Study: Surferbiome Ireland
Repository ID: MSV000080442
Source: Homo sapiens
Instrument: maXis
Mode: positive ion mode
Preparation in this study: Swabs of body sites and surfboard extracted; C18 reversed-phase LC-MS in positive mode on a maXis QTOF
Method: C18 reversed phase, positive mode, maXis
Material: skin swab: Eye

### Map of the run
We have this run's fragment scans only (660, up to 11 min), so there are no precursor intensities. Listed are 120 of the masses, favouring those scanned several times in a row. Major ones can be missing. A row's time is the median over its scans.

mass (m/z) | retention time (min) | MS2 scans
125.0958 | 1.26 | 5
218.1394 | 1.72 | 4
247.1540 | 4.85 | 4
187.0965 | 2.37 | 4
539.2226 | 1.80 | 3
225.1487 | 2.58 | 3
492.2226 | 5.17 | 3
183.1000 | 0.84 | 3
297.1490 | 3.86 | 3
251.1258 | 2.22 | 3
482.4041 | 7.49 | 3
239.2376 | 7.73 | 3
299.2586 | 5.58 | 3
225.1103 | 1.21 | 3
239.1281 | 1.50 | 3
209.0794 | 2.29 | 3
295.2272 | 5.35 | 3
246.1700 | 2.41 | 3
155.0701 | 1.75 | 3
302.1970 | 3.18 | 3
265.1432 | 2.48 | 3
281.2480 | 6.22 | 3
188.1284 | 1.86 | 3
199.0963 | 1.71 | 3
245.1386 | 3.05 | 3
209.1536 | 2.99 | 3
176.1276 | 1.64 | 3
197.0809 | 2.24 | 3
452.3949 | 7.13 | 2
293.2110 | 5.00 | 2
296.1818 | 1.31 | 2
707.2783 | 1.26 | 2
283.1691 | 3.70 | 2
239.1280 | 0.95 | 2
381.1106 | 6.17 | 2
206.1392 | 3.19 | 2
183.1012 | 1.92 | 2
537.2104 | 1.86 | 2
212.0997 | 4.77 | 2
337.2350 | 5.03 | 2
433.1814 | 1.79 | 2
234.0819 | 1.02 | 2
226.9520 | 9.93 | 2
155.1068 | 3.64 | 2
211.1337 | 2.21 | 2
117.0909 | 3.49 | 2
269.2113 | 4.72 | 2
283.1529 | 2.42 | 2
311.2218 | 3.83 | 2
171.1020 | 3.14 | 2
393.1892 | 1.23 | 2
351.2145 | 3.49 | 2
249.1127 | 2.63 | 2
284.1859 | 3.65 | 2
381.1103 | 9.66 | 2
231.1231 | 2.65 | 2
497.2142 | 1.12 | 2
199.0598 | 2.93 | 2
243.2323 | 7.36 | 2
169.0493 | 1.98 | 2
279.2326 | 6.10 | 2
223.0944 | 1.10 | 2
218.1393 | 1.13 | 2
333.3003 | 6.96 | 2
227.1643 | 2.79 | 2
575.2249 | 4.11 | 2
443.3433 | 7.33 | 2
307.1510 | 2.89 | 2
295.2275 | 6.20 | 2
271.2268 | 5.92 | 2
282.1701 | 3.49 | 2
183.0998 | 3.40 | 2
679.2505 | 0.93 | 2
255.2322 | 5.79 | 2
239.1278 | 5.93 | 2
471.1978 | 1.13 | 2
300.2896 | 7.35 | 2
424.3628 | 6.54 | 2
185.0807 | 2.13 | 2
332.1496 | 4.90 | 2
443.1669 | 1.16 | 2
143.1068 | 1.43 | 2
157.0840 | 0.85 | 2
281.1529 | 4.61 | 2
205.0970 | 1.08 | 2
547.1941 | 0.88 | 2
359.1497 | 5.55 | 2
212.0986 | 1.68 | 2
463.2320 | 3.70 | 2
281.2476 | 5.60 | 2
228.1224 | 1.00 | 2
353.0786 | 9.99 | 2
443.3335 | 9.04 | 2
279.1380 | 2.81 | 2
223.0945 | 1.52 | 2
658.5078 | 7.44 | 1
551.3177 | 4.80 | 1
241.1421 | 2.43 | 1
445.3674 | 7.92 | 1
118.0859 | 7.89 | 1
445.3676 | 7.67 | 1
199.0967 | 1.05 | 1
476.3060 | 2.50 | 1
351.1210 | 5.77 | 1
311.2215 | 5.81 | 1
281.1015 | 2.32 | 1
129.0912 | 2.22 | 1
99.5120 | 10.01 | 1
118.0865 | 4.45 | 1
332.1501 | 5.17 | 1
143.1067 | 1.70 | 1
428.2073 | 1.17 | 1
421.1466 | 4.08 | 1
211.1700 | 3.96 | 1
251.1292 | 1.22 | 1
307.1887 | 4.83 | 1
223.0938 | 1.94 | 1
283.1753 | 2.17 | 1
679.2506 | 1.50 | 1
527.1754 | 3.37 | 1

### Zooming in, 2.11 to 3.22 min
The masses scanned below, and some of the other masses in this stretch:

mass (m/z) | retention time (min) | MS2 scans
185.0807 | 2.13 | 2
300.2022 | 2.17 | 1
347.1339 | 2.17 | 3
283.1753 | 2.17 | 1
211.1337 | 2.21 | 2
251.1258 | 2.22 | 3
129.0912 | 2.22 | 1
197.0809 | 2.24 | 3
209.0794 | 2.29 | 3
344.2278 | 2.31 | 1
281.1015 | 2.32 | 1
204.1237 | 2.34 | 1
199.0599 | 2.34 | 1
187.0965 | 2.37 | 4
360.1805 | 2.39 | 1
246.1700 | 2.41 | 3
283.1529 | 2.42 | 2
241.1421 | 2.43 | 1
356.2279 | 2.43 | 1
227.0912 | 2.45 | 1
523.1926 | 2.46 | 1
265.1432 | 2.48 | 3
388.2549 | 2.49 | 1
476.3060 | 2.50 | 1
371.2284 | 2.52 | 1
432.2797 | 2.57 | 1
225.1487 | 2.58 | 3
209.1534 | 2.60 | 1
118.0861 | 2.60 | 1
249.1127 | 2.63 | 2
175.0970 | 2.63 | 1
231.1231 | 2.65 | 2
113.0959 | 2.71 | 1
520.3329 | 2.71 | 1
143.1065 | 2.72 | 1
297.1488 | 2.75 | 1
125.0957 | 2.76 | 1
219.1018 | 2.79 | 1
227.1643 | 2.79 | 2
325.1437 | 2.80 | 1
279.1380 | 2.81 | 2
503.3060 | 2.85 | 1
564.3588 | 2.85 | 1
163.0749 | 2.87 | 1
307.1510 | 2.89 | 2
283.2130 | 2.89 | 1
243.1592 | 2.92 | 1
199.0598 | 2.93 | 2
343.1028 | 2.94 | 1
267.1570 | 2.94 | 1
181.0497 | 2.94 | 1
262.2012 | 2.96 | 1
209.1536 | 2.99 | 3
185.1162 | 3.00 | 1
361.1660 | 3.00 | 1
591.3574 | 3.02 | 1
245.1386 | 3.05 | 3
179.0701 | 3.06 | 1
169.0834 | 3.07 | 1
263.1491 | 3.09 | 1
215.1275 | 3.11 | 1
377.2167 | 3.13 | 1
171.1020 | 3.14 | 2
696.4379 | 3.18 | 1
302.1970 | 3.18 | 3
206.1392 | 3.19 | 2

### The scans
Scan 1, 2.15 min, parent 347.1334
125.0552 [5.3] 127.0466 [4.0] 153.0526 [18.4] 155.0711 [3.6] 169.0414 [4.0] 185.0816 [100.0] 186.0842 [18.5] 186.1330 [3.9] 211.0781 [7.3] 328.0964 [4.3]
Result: Ion C15H23O9+, likely [M+H]+ of C15H22O9; structure open. (p = 0.91). Likely class: Organooxygen compounds.
Peaks:
185.0816: C9H13O4+

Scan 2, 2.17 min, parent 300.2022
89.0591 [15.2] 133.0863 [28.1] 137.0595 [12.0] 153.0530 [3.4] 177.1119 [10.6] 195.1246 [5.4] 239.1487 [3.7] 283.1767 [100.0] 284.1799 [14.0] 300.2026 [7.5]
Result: C12H26O7, seen as [M+NH4]+; assigned to Hexaethylene glycol, OCCOCCOCCOCCOCCOCCO. (p = 0.91).
Structure candidates for C12H26O7 [M+NH4]+, most likely first:
Hexaethylene glycol, OCCOCCOCCOCCOCCOCCO (91%)
something else (9%)
Peaks:
300.2026: C12H30NO7+ (precursor)
283.1767: C12H27O7+ loss of NH3
137.0595: C8H9O2+
133.0863: C6H13O3+ (*CCOCCOCCO)
89.0591: C4H9O2+ (*CCOCCO)

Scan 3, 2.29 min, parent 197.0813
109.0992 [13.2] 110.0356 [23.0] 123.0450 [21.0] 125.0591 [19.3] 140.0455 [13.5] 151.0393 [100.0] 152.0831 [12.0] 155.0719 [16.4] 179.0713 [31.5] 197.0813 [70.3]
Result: Ion formula C10H13O4+; adduct and structure open. (p = 1.00).
Peaks:
197.0813: C10H13O4+ (precursor)
179.0713: C10H11O3+ loss of H2O
152.0831: C9H12O2+•
151.0393: C8H7O3+ loss of C2H6O
125.0591: C7H9O2+ loss of C3H4O2
123.0450: C7H7O2+ loss of C3H6O2
110.0356: C6H6O2+•

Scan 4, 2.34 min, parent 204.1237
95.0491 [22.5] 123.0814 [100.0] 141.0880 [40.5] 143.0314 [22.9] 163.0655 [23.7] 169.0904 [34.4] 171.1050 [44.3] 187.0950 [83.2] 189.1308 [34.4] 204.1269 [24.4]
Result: Ion formula C9H18NO4+; adduct and structure open. Some main peaks are unassigned, so the spectrum may be mixed.

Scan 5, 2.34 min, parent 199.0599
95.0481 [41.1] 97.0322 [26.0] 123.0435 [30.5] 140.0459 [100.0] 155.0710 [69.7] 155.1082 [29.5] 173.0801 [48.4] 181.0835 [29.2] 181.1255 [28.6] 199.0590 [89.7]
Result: Tentatively Syringic acid, COc1cc(C(=O)O)cc(OC)c1O (C9H10O5, [M+H]+). Some main peaks are unassigned, so the spectrum may be mixed.

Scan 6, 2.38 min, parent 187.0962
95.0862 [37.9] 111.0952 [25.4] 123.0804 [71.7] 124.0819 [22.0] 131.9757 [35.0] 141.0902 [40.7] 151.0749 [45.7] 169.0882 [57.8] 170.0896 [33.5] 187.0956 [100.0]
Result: Ion C9H15O4+, likely [M+H]+ of C9H14O4; structure open. Some main peaks are unassigned, so the spectrum may be mixed.

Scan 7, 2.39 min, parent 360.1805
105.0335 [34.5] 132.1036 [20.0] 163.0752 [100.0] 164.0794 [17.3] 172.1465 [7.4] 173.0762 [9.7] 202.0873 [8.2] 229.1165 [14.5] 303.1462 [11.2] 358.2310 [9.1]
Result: Ion formula probably C20H26NO5+. (p = 0.80).
Peaks:
303.1462: C17H21NO4+•
202.0873: C12H12NO2+
163.0752: C10H11O2+
105.0335: C7H5O+

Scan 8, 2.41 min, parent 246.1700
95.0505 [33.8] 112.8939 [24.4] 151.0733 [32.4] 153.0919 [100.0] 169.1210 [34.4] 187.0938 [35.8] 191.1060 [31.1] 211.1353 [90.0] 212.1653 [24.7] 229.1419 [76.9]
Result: Ion formula C12H24NO4+; adduct and structure open.

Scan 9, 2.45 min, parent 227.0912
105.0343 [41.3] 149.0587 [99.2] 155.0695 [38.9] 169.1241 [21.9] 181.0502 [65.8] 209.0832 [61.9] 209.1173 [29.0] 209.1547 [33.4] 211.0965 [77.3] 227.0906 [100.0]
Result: Ion formula C11H15O5+; adduct and structure open.

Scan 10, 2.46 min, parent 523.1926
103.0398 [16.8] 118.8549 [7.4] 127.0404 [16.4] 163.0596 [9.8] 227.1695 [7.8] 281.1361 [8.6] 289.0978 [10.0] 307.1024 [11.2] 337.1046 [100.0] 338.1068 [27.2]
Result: Fragments with one fitting formula: 103.0398 C4H7O3+.

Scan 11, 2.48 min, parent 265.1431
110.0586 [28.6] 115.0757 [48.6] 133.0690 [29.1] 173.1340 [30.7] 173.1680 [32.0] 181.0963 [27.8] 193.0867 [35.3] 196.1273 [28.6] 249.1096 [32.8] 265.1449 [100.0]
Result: Ion formula probably C15H21O4+. Some main peaks are unassigned, so the spectrum may be mixed.

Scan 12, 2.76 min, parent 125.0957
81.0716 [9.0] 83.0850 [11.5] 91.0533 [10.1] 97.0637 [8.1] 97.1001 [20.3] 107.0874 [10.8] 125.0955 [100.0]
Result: Ion formula C8H13O+; adduct and structure open. (p = 1.00).
Peaks:
125.0955: C8H13O+ (precursor)
97.1001: C7H13+ loss of CO
91.0533: C7H7+
83.0850: C6H11+ loss of C2H2O

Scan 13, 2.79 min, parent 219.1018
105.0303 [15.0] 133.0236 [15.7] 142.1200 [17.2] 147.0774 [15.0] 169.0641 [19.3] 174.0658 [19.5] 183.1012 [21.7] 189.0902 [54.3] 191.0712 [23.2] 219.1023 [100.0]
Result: Ion formula C13H15O3+; adduct and structure open. Some main peaks are unassigned, so the spectrum may be mixed.

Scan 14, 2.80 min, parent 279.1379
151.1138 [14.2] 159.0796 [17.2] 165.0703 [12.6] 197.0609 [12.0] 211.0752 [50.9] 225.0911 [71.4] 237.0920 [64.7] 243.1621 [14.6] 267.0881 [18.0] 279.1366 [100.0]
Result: Ion formula probably C19H19O2+.

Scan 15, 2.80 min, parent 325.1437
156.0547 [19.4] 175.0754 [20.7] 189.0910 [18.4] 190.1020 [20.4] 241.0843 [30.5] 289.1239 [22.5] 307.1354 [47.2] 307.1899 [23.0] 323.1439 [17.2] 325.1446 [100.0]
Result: Ion formula probably C20H21O4+.

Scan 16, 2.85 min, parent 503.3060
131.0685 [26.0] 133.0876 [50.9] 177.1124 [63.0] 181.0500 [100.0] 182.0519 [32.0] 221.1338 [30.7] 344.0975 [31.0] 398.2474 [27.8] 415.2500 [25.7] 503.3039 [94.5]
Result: Ion formula C22H47O12+; adduct and structure open. This scan alone may not settle the call. Some main peaks are unassigned, so the spectrum may be mixed.

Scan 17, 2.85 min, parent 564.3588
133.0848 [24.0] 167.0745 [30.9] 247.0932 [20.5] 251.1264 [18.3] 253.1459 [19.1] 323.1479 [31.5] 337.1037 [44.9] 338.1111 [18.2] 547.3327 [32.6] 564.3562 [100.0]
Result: Ion formula C24H54NO13+; adduct and structure open. This scan alone may not settle the call.

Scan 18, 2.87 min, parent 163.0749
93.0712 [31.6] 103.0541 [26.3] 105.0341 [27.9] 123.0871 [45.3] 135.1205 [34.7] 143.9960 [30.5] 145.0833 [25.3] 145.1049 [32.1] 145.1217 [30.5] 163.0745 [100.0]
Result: Ion formula probably C10H11O2+. This scan alone may not settle the call.

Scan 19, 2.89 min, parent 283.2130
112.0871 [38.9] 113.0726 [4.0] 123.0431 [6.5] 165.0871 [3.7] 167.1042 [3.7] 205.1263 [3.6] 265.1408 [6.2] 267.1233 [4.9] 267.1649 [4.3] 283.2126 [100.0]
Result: Not annotated.

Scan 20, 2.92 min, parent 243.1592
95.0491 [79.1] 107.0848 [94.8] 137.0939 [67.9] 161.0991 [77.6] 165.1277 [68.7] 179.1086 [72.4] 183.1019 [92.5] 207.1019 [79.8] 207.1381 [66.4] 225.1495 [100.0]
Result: Ion formula probably C13H23O4+. Some main peaks are unassigned, so the spectrum may be mixed.

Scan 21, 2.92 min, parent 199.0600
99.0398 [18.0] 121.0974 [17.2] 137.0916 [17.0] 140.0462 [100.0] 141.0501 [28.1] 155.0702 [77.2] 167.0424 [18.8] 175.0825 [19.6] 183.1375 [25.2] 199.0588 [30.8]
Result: [M+H]+ of C9H10O5; a weak lead is Syringic acid, COc1cc(C(=O)O)cc(OC)c1O or something close to it. Some main peaks are unassigned, so the spectrum may be mixed.

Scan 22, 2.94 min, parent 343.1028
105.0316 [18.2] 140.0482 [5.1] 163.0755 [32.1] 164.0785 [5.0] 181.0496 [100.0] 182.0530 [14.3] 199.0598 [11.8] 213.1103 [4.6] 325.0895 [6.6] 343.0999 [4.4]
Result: Ion formula C15H19O9+; adduct and structure open. This scan alone may not settle the call. (p = 0.95).
Structure candidates for C15H20O10 [M+H-H2O]+, most likely first:
COc1cc(C(=O)OCC2OC(O)C(O)C(O)C2O)cc(OC)c1O (27%)
Benzoic acid + 1O, 2MeO, O-Hex, COc1cc(C(=O)OC2OC(CO)C(O)C(O)C2O)cc(OC)c1O (6%)
something else (67%)
Peaks:
343.0999: C15H19O9+ (precursor)
199.0598: C9H11O5+
181.0496: C9H9O4+
163.0755: C10H11O2+

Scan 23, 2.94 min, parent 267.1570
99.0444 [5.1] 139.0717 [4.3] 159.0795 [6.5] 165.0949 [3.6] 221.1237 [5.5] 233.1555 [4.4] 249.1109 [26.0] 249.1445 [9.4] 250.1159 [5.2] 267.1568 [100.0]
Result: Ion formula C13H24NaO4+; adduct and structure open. This scan alone may not settle the call.

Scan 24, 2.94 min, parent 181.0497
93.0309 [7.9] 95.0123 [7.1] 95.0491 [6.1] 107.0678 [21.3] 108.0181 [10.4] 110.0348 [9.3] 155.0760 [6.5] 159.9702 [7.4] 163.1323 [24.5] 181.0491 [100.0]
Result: Ion formula probably C9H9O4+.

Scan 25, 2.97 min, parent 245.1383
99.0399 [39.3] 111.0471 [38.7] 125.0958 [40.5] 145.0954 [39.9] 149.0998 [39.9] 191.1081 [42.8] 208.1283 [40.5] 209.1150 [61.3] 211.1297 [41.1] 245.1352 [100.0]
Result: Unknown.

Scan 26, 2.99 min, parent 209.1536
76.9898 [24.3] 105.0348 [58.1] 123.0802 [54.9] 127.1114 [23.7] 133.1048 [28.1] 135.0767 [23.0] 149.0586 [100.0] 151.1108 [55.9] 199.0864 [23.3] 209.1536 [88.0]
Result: Ion formula C13H21O2+; adduct and structure open. Some main peaks are unassigned, so the spectrum may be mixed.

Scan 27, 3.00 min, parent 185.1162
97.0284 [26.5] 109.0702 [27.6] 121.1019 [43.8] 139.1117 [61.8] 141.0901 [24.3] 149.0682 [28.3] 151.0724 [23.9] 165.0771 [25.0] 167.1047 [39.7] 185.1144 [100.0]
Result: Losses from the precursor: H2O to 167.1047. Fragments with one fitting formula: 121.1019 C9H13+.

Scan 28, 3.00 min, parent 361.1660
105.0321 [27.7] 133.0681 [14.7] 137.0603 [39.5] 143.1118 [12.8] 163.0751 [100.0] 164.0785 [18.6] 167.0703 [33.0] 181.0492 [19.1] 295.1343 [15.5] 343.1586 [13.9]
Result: Ion formula C20H25O6+; adduct and structure open. (p = 0.99).
Peaks:
295.1343: C19H19O3+
181.0492: C9H9O4+
167.0703: C9H11O3+
163.0751: C10H11O2+
137.0603: C8H9O2+

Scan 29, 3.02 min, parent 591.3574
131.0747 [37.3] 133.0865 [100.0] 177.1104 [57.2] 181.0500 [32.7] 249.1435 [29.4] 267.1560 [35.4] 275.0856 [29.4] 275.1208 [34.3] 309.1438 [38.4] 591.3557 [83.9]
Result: Fragments with one fitting formula: 133.0865 C6H13O3+. Commonly read as 133.0865 (polyethylene glycol unit), though other structures fit.

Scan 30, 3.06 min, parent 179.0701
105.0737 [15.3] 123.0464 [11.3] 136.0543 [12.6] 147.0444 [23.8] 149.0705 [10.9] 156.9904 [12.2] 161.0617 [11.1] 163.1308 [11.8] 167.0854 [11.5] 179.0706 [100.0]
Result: Ion C10H11O3+, likely [M+H]+ of C10H10O3; structure open.

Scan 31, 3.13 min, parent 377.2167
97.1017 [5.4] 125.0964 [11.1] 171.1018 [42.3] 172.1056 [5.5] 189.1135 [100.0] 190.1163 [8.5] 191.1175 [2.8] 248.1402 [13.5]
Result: Ion formula C18H33O8+; adduct and structure open. Another ion of the same compound would help confirm this.

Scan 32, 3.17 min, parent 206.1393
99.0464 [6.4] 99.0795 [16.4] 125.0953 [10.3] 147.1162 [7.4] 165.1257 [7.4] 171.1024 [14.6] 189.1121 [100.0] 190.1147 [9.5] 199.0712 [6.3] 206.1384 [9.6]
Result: Ion formula C9H20NO4+; adduct and structure open. (p = 0.95).
Peaks:
206.1384: C9H20NO4+ (precursor)
189.1121: C9H17O4+ loss of NH3
171.1024: C9H15O3+ loss of H2O + NH3
125.0953: C8H13O+
99.0795: C6H11O+

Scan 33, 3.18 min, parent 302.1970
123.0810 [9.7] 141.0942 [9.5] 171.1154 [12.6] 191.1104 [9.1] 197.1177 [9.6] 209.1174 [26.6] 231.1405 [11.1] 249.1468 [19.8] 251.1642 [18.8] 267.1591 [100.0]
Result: Ion formula C15H28NO5+; adduct and structure open. (p = 0.90).
Peaks:
267.1591: C15H23O4+ loss of H2O + NH3
209.1174: C12H17O3+
197.1177: C11H17O3+
123.0810: C8H11O+

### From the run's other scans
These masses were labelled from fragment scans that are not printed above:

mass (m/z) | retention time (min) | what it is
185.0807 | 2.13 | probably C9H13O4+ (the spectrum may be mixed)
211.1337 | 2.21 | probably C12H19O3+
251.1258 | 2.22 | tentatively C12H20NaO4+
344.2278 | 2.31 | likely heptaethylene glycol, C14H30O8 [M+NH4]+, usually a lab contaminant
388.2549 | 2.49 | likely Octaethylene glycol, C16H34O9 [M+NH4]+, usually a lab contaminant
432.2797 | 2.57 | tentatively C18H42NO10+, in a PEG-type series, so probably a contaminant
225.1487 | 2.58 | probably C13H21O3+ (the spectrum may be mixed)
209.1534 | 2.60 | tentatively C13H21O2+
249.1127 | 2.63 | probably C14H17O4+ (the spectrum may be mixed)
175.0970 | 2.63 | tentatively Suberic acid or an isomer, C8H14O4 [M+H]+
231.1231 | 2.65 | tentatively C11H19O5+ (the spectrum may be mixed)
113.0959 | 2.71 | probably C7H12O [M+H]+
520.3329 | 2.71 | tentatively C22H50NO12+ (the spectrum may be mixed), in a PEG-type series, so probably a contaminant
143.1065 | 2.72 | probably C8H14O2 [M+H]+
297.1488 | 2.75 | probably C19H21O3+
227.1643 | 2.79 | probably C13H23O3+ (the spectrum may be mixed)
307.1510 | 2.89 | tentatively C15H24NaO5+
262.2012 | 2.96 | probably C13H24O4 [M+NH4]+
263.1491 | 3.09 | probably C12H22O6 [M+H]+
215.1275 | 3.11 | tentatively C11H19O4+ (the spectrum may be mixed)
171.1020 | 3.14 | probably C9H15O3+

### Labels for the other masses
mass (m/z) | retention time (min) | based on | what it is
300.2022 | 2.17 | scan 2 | Hexaethylene glycol, C12H26O7 [M+NH4]+, usually a lab contaminant
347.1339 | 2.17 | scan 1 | probably C15H22O9 [M+H]+
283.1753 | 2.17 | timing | probably [M+H]+ of the molecule that gives 300.2022 (Hexaethylene glycol), usually a lab contaminant
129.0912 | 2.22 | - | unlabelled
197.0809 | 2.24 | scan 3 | C10H13O4+
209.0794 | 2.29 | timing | probably [M+Na]+ of the molecule that gives 187.0965 (C9H14O4)
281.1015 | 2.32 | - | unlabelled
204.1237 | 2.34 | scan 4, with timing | probably [M+NH4]+ of the molecule that gives 187.0965 (C9H14O4)
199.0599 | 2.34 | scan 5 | tentatively Syringic acid, C9H10O5 [M+H]+ (the spectrum may be mixed)
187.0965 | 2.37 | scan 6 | probably C9H14O4 [M+H]+ (the spectrum may be mixed)
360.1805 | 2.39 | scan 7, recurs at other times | tentatively C20H26NO5+ (perhaps background, or a peak's tail)
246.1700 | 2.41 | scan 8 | probably C12H24NO4+
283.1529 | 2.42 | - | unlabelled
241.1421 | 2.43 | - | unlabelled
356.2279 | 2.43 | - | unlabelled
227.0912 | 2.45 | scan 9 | probably C11H15O5+
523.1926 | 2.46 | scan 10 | unlabelled
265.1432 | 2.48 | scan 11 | tentatively C15H21O4+ (the spectrum may be mixed)
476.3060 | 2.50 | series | probably a PEG-type polymer or detergent, in a series with steps of C2H4O
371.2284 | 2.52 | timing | probably [M+H]+ of the molecule that gives 388.2549 (likely Octaethylene glycol), usually a lab contaminant
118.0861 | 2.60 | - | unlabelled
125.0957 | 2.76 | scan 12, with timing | probably [M+H-H2O]+ of the molecule that gives 143.1065 (C8H14O2)
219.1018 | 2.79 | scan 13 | probably C13H15O3+ (the spectrum may be mixed)
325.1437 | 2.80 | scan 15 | tentatively C20H21O4+
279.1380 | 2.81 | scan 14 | tentatively C19H19O2+
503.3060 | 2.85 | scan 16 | probably C22H47O12+ (the spectrum may be mixed)
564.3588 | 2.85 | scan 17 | probably C24H54NO13+, in a PEG-type series, so probably a contaminant
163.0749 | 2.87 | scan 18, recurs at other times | tentatively C10H11O2+ (perhaps background, or a peak's tail)
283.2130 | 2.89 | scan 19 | unlabelled
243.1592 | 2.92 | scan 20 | tentatively C13H23O4+ (the spectrum may be mixed)
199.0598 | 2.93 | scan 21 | tentatively Syringic acid or an isomer, C9H10O5 [M+H]+ (the spectrum may be mixed)
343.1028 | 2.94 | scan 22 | probably C15H19O9+
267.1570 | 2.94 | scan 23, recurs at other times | probably C13H24NaO4+ (perhaps background, or a peak's tail)
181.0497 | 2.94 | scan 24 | tentatively C9H9O4+
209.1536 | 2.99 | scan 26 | probably C13H21O2+ (the spectrum may be mixed)
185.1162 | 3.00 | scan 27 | unlabelled
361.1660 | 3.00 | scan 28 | C20H25O6+
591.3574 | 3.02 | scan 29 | unlabelled
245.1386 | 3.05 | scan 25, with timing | probably [M+H-H2O]+ of the molecule that gives 263.1491 (C12H22O6)
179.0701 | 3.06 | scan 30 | probably C10H10O3 [M+H]+
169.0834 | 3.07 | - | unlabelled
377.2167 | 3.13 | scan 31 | probably C18H33O8+
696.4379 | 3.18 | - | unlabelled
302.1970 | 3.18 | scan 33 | C15H28NO5+
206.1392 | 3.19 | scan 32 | C9H20NO4+

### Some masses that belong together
- At 2.17 min, 2 masses probably come from one molecule, Hexaethylene glycol (C12H26O7), usually a lab contaminant: 300.2022 [M+NH4]+ and 283.1753 [M+H]+.
- At 2.37 min, 3 masses probably come from one molecule, C9H14O4: 187.0965 [M+H]+, 209.0794 [M+Na]+ and 204.1237 [M+NH4]+.
- At 2.49 min, 2 masses probably come from one molecule, likely Octaethylene glycol (C16H34O9), usually a lab contaminant: 388.2549 [M+NH4]+ and 371.2284 [M+H]+.
- At 2.72 min, 2 masses probably come from one molecule, C8H14O2: 143.1065 [M+H]+ and 125.0957 [M+H-H2O]+.
- At 3.09 min, 2 masses probably come from one molecule, C12H22O6: 263.1491 [M+H]+ and 245.1386 [M+H-H2O]+.